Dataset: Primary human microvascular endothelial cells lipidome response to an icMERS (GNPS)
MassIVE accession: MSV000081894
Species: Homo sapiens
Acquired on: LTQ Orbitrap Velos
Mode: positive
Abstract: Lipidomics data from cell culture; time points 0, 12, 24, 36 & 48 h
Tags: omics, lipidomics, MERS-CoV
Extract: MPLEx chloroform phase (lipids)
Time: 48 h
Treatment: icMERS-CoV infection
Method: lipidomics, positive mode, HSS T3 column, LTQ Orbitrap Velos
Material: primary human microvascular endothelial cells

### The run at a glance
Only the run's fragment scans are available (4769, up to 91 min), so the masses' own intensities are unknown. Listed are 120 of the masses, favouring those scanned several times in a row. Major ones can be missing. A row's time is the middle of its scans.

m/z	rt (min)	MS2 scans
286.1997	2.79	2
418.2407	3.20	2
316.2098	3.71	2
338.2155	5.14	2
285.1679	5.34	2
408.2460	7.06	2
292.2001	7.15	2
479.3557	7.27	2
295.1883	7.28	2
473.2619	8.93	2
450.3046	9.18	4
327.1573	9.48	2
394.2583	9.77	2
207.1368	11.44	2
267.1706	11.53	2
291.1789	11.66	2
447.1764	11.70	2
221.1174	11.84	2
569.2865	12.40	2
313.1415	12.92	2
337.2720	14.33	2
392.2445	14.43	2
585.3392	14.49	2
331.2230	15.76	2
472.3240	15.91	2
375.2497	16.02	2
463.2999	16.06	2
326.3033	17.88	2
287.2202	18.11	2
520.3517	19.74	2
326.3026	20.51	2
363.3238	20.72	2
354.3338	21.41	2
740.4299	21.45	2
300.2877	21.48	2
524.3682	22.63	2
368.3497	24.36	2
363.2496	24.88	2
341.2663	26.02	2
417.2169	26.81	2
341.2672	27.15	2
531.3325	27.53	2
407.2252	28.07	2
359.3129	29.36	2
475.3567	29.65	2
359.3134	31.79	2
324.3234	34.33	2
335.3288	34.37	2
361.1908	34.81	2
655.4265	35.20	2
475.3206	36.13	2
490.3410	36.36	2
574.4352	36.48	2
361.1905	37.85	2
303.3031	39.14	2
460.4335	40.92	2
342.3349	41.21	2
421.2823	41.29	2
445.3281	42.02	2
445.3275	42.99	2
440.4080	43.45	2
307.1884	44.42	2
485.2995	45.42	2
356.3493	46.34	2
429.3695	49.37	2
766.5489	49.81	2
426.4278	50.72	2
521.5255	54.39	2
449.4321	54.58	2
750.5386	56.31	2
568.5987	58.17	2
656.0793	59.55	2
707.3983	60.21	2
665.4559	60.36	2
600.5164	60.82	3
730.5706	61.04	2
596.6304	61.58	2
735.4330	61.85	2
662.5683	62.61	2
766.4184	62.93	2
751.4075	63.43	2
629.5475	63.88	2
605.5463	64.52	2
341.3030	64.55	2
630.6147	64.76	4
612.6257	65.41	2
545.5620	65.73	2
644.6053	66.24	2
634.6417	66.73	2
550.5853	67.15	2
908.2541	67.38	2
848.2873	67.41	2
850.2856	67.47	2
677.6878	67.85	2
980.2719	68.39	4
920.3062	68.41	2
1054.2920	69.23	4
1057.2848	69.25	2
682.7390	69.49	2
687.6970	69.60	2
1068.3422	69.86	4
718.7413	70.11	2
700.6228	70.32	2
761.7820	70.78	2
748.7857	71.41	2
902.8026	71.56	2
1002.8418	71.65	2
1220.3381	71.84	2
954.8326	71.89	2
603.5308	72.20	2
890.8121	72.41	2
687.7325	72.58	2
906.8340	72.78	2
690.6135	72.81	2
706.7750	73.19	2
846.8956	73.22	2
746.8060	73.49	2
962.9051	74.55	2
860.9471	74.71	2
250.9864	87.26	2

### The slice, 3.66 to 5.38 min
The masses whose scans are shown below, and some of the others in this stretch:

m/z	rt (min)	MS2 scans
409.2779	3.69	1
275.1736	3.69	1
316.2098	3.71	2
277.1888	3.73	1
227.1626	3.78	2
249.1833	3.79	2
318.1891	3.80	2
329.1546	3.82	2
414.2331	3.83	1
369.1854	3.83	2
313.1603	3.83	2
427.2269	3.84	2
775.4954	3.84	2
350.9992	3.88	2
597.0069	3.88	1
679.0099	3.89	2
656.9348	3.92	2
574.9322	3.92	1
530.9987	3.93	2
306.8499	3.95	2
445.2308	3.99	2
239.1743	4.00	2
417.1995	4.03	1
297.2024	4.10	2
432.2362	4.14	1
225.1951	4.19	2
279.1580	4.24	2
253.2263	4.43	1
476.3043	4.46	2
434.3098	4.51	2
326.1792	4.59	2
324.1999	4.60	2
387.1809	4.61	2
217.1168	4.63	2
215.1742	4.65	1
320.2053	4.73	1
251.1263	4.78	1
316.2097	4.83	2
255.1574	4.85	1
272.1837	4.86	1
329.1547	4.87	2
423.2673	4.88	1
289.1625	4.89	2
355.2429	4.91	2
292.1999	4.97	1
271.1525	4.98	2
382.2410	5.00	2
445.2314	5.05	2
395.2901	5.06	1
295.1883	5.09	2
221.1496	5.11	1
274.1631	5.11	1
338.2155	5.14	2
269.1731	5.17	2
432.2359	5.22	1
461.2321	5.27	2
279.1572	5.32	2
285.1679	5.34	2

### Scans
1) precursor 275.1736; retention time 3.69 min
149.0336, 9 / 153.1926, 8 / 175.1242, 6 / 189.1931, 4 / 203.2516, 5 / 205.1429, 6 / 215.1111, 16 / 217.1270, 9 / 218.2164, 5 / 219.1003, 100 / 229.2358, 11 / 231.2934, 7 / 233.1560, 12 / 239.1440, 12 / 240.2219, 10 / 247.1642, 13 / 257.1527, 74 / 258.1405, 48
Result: Tentative composition C16H23N2O2+. Another ion of the same compound would help confirm this.

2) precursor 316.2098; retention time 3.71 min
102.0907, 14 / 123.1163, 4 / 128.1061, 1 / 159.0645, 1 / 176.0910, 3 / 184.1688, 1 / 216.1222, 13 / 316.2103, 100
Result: [M+H]+ of C16H29NO5; a weak lead is COC(=O)CCC(=O)OCCN1C(C)(C)CC(O)CC1(C)C or something close to it. (p = 0.52).
Peaks:
102.0907 = C5H12NO+
123.1163 = C9H15+ (loss of C7H15NO5)
128.1061 = C7H14NO+ (loss of C9H16O4)
159.0645 = C7H11O4+ (loss of C9H19NO)
176.0910 = C7H14NO4+ (loss of C9H16O)
184.1688 = C11H22NO+ (loss of C5H8O4)
216.1222 = C10H18NO4+ (loss of C6H12O)
316.2103 = C16H30NO5+ precursor
Chance of each structure for C16H29NO5 [M+H]+:
COC(=O)CCC(=O)OCCN1C(C)(C)CC(O)CC1(C)C 37%
C=C(CC(=O)OC)OOCCN1C(C)(C)CC(O)CC1(C)C 7%
COC(=O)CCC(=O)OCCN1C(C)(C)CCC(O)C1(C)C 5%
something else 51%

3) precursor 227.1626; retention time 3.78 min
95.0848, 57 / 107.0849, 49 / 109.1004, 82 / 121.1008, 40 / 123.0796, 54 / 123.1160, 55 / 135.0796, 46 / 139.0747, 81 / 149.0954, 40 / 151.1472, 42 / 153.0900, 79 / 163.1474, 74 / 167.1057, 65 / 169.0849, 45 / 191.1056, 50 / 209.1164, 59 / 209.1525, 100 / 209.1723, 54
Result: The ion is C13H23O3+. (p = 1.00).
Peaks:
95.0848 = C7H11+ (loss of C6H12O3)
107.0849 = C8H11+ (loss of C5H12O3)
109.1004 = C8H13+ (loss of C5H10O3)
121.1008 = C9H13+ (loss of C4H10O3)
123.0796 = C8H11O+ (loss of C5H12O2)
123.1160 = C9H15+ (loss of C4H8O3)
139.0747 = C8H11O2+ (loss of C5H12O)
149.0954 = C10H13O+
151.1472 = C11H19+ (loss of C2H4O3)
153.0900 = C9H13O2+ (loss of C4H10O)
163.1474 = C12H19+ (loss of CH2O2 + H2O)
167.1057 = C10H15O2+ (loss of C3H8O)
169.0849 = C9H13O3+ (loss of C4H10)
209.1525 = C13H21O2+ (loss of H2O)

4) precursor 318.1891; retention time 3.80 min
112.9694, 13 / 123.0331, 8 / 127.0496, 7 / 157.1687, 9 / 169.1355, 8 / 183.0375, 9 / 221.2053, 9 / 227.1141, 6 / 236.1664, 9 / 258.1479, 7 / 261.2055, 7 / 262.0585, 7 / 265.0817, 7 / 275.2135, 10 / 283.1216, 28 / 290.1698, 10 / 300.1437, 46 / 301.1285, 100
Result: Tentative composition C15H28NO6+. This scan alone may not settle the call.

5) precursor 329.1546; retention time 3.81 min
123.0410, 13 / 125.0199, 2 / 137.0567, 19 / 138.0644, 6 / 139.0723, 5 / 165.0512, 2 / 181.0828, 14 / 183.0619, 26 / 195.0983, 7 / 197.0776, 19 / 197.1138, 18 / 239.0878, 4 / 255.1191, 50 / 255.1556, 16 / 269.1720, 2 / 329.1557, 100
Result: Tentative composition C14H26NaO7+. Another ion of the same compound would help confirm this. (p = 0.68).
Peaks:
123.0410 = C5H8NaO2+
125.0199 = C4H6NaO3+
137.0567 = C6H10NaO2+ (loss of C8H16O5)
139.0723 = C6H12NaO2+ (loss of C8H14O5)
165.0512 = C7H10NaO3+ (loss of C7H16O4)
181.0828 = C8H14NaO3+ (loss of C6H12O4)
183.0619 = C7H12NaO4+ (loss of C7H14O3)
195.0983 = C9H16NaO3+ (loss of C5H10O4)
197.0776 = C8H14NaO4+ (loss of C6H12O3)
197.1138 = C9H18NaO3+ (loss of C5H8O4)
239.0878 = C10H16NaO5+ (loss of C4H10O2)
255.1191 = C11H20NaO5+ (loss of C3H6O2)
255.1556 = C12H24NaO4+ (loss of C2H2O3)
329.1557 = C14H26NaO7+ precursor

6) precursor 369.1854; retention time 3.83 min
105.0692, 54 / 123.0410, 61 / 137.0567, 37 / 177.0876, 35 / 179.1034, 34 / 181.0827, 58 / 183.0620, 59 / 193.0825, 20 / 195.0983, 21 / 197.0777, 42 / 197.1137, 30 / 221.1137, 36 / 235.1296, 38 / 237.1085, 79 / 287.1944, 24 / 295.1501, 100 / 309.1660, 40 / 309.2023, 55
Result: Neutral losses: C2H4O2 to 309.1660. Small ions: 105.0692 C8H9+.

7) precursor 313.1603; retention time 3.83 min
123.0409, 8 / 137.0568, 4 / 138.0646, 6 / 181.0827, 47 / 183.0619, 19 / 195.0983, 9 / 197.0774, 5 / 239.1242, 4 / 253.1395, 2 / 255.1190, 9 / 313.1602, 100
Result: C14H26NaO6+; most likely C14H26O6 as [M+Na]+. No structure assigned. (p = 0.86).
Peaks:
123.0409 = C5H8NaO2+ (loss of C9H18O4)
137.0568 = C6H10NaO2+ (loss of C8H16O4)
181.0827 = C8H14NaO3+ (loss of C6H12O3)
183.0619 = C7H12NaO4+ (loss of C7H14O2)
195.0983 = C9H16NaO3+ (loss of C5H10O3)
197.0774 = C8H14NaO4+ (loss of C6H12O2)
239.1242 = C11H20NaO4+ (loss of C3H6O2)
253.1395 = C12H22NaO4+ (loss of C2H4O2)
255.1190 = C11H20NaO5+ (loss of C3H6O)
313.1602 = C14H26NaO6+ precursor

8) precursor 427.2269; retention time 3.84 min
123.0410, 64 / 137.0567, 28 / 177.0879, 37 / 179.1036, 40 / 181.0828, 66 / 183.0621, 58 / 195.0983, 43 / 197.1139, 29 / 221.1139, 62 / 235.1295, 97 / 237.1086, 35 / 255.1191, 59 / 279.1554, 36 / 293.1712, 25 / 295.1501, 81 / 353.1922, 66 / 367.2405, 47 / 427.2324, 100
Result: Candidate ion formulas, none certain: C20H36NaO8+ 0.20.

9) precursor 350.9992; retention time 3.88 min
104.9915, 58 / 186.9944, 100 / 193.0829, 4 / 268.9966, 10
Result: Likely salt cluster ion: C8H12O8Na5+. (p = 0.97)

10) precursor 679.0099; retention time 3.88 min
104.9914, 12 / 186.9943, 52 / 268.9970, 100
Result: Likely inorganic or metal-containing ion. This scan alone may not settle the call. (p = 0.78)

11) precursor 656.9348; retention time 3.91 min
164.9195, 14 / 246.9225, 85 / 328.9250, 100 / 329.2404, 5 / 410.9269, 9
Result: Likely inorganic or metal-containing ion. (p = 0.80)

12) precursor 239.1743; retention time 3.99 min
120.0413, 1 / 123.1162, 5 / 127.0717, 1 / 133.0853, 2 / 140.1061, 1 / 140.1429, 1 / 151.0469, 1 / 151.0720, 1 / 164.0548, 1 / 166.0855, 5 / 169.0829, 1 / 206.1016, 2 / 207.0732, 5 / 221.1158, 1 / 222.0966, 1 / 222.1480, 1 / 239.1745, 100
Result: Tentative composition C13H23N2O2+. The call may need more than this one scan.

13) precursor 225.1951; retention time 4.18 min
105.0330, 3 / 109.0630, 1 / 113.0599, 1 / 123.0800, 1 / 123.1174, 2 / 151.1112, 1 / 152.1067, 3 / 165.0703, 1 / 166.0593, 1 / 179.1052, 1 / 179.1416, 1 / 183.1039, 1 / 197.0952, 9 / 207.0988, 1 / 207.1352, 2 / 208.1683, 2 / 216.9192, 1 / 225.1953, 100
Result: Neutral losses: NH3 to 208.1683. Small ions: 152.1067 C9H14NO+, 151.1112 C10H15O+, 123.0800 C8H11O+.

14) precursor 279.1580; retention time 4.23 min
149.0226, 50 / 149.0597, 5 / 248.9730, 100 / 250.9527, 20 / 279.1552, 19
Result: Tentative composition C16H23O4+.

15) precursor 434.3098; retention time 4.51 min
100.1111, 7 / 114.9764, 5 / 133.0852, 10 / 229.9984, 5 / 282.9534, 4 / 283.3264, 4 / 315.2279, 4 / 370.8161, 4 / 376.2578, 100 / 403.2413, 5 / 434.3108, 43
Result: Tentative composition C23H40N5O3+. (p = 0.51).
Peaks:
100.1111 = C6H14N+
376.2578 = C21H34N3O3+ (loss of C2H6N2)
434.3108 = C23H40N5O3+ precursor

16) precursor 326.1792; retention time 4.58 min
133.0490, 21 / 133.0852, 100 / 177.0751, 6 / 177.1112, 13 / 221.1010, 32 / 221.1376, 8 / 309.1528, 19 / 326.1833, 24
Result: [M+NH4]+ of C13H24O8; a weak lead is 1,3,6,9,12,15,18-heptaoxacycloicosan-2-one, O=C1OCCOCCOCCOCCOCCOCCO1 or something close to it. (p = 0.51).
Peaks:
133.0490 = C5H9O4+ (loss of C8H19NO4)
133.0852 = C6H13O3+ (loss of C7H15NO5)
177.0751 = C7H13O5+ (loss of C6H15NO3)
177.1112 = C8H17O4+ (loss of C5H11NO4)
221.1010 = C9H17O6+ (loss of C4H11NO2)
221.1376 = C10H21O5+ (loss of C3H7NO3)
309.1528 = C13H25O8+ (loss of NH3)
Chance of each structure for C13H24O8 [M+NH4]+:
1,3,6,9,12,15,18-heptaoxacycloicosan-2-one, O=C1OCCOCCOCCOCCOCCOCCO1 41%
1,4,7,10,13,16-hexaoxacyclooctadecane-2-carboxylic acid, O=C(O)C1COCCOCCOCCOCCOCCO1 5%
something else 54%

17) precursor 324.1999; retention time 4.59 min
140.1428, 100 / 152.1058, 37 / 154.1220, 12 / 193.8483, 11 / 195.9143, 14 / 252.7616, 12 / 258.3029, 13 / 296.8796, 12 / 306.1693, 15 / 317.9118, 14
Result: Small ions: 154.1220 C9H16NO+, 140.1428 C9H18N+. Candidate ion formulas, none certain: C14H30NO7+ 0.33.

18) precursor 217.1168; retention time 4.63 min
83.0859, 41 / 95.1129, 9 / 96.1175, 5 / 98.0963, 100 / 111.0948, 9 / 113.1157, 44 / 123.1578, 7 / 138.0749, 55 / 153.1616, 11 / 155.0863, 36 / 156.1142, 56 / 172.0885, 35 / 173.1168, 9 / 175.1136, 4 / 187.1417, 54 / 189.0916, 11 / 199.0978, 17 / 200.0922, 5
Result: C9H17N2O4+; most likely C9H16N2O4 as [M+H]+. No structure assigned.

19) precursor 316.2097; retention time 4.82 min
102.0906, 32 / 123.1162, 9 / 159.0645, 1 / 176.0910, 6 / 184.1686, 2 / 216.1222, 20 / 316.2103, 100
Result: [M+H]+ of C16H29NO5; a weak lead is COC(=O)CCC(=O)OCCN1C(C)(C)CC(O)CC1(C)C or something close to it. (p = 0.52).
Peaks:
102.0906 = C5H12NO+
123.1162 = C9H15+ (loss of C7H15NO5)
159.0645 = C7H11O4+ (loss of C9H19NO)
176.0910 = C7H14NO4+ (loss of C9H16O)
184.1686 = C11H22NO+ (loss of C5H8O4)
216.1222 = C10H18NO4+ (loss of C6H12O)
316.2103 = C16H30NO5+ precursor
Chance of each structure for C16H29NO5 [M+H]+:
COC(=O)CCC(=O)OCCN1C(C)(C)CC(O)CC1(C)C 44%
C=C(CC(=O)OC)OOCCN1C(C)(C)CC(O)CC1(C)C 7%
COC(=O)CCC(=O)OCCN1C(C)(C)CCC(O)C1(C)C 5%
something else 44%

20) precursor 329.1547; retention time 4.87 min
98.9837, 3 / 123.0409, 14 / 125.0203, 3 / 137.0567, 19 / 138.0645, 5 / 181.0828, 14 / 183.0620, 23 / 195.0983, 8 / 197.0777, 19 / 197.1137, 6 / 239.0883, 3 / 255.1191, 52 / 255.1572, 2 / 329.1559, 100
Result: Neutral losses: C5H8O4 to 197.1137. Candidate ion formulas, none certain: C14H26NaO7+ 0.14.

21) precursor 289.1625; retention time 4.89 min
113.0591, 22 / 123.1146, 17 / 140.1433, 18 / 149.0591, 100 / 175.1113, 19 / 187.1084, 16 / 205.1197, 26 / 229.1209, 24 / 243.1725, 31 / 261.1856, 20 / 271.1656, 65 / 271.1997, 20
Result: Tentative composition C14H25O6+. Another ion of the same compound would help confirm this.

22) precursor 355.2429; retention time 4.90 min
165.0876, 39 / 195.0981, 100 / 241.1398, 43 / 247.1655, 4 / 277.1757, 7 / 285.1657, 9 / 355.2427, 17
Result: Candidate ion formulas, none certain: C18H36NaO5+ 0.17.

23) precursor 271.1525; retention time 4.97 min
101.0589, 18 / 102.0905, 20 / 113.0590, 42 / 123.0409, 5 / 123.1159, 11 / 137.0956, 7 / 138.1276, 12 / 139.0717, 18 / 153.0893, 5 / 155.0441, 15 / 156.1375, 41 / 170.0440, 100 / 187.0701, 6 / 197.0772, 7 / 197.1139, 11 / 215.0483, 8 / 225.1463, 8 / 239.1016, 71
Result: The ion is C14H23O5+. This scan alone may not settle the call.

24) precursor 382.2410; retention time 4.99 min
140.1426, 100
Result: Small ions: 140.1426 C9H18N+. Candidate ion formulas, none certain: C17H36NO8+ 0.65.

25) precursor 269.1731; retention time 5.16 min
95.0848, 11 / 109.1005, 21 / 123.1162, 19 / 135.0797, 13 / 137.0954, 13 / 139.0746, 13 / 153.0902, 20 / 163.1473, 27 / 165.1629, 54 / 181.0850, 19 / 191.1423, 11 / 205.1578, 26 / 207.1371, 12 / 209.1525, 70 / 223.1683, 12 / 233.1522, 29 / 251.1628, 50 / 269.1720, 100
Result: The ion is C15H25O4+. (p = 0.99).
Peaks:
95.0848 = C7H11+ (loss of C8H14O4)
109.1005 = C8H13+ (loss of C7H12O4)
123.1162 = C9H15+ (loss of C6H10O4)
135.0797 = C9H11O+ (loss of C6H14O3)
137.0954 = C9H13O+ (loss of C6H12O3)
139.0746 = C8H11O2+ (loss of C7H14O2)
153.0902 = C9H13O2+ (loss of C6H12O2)
163.1473 = C12H19+ (loss of C3H6O4)
165.1629 = C12H21+ (loss of C3H4O4)
181.0850 = C10H13O3+ (loss of C5H12O)
191.1423 = C13H19O+ (loss of C2H6O3)
205.1578 = C14H21O+ (loss of CH2O2 + H2O)
207.1371 = C13H19O2+ (loss of C2H6O2)
209.1525 = C13H21O2+ (loss of C2H4O2)
223.1683 = C14H23O2+ (loss of CH2O2)
233.1522 = C15H21O2+ (loss of 2 H2O)
251.1628 = C15H23O3+ (loss of H2O)
269.1720 = C15H25O4+ precursor

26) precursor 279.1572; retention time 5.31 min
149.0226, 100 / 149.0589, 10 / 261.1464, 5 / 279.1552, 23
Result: The ion is C16H23O4+. (p = 1.00). Class: Benzene and substituted derivatives.
Peaks:
149.0226 = C8H5O3+ (loss of C8H18O)
149.0589 = C9H9O2+ (loss of C7H14O2)
261.1464 = C16H21O3+ (loss of H2O)
279.1552 = C16H23O4+ precursor

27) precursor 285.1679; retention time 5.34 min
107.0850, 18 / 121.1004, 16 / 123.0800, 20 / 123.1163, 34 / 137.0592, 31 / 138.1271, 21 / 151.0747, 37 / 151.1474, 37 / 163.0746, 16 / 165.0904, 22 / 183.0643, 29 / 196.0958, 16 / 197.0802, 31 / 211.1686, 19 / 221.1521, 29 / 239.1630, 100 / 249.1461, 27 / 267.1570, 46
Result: C15H25O5+; most likely C15H24O5 as [M+H]+. No structure assigned. (p = 0.92).
Peaks:
107.0850 = C8H11+ (loss of C7H14O5)
121.1004 = C9H13+ (loss of C6H12O5)
123.0800 = C8H11O+ (loss of C7H14O4)
123.1163 = C9H15+ (loss of C6H10O5)
137.0592 = C8H9O2+ (loss of C7H16O3)
151.0747 = C9H11O2+ (loss of C6H14O3)
151.1474 = C11H19+ (loss of C4H6O5)
165.0904 = C10H13O2+ (loss of C5H12O3)
183.0643 = C9H11O4+ (loss of C6H14O)
197.0802 = C10H13O4+ (loss of C5H12O)
211.1686 = C13H23O2+ (loss of C2H2O3)
221.1521 = C14H21O2+ (loss of CH2O2 + H2O)
239.1630 = C14H23O3+ (loss of CH2O2)
267.1570 = C15H23O4+ (loss of H2O)

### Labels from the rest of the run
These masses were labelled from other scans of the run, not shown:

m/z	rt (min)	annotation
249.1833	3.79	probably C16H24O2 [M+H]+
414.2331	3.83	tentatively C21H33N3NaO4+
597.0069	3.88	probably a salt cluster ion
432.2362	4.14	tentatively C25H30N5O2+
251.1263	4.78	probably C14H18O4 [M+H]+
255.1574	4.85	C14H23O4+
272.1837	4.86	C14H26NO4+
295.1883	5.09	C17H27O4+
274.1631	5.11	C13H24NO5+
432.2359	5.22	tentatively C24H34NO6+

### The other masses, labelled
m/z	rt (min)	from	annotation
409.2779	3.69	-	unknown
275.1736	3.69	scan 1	tentatively C16H23N2O2+
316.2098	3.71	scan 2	tentatively COC(=O)CCC(=O)OCCN1C(C)(C)CC(O)CC1(C)C or an isomer, C16H29NO5 [M+H]+, usually a lab contaminant
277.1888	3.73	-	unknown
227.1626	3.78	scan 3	C13H23O3+
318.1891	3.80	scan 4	tentatively C15H28NO6+
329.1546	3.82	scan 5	tentatively C14H26NaO7+
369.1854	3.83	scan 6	unknown
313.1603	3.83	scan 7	probably C14H26O6 [M+Na]+
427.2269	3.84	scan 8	unknown
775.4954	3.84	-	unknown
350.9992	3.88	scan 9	probably a salt cluster ion
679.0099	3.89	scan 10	probably an inorganic or metal-containing ion
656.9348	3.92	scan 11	probably an inorganic or metal-containing ion
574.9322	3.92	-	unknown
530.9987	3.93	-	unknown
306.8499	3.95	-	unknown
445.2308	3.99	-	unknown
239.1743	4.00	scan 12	tentatively C13H23N2O2+
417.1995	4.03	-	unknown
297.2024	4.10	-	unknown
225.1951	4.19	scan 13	unknown
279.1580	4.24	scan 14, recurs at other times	tentatively C16H23O4+ (perhaps background, or a peak's tail)
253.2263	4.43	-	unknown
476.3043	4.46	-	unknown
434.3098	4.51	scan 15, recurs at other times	tentatively C23H40N5O3+ (perhaps background, or a peak's tail)
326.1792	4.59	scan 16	tentatively 1,3,6,9,12,15,18-heptaoxacycloicosan-2-one or an isomer, C13H24O8 [M+NH4]+, usually a lab contaminant
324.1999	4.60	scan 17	unknown
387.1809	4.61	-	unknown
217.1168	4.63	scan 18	probably C9H16N2O4 [M+H]+
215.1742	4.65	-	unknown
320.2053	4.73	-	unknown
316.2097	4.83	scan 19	tentatively COC(=O)CCC(=O)OCCN1C(C)(C)CC(O)CC1(C)C or an isomer, C16H29NO5 [M+H]+, usually a lab contaminant
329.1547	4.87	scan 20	unknown
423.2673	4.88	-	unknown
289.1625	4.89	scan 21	tentatively C14H25O6+
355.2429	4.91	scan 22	unknown
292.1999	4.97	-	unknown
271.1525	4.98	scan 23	probably C14H23O5+
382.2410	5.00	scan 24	unknown
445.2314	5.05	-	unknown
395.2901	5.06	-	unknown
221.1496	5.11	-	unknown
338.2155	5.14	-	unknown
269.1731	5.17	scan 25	C15H25O4+
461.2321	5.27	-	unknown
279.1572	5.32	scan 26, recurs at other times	C16H23O4+ (perhaps background, or a peak's tail)
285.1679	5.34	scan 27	probably C15H24O5 [M+H]+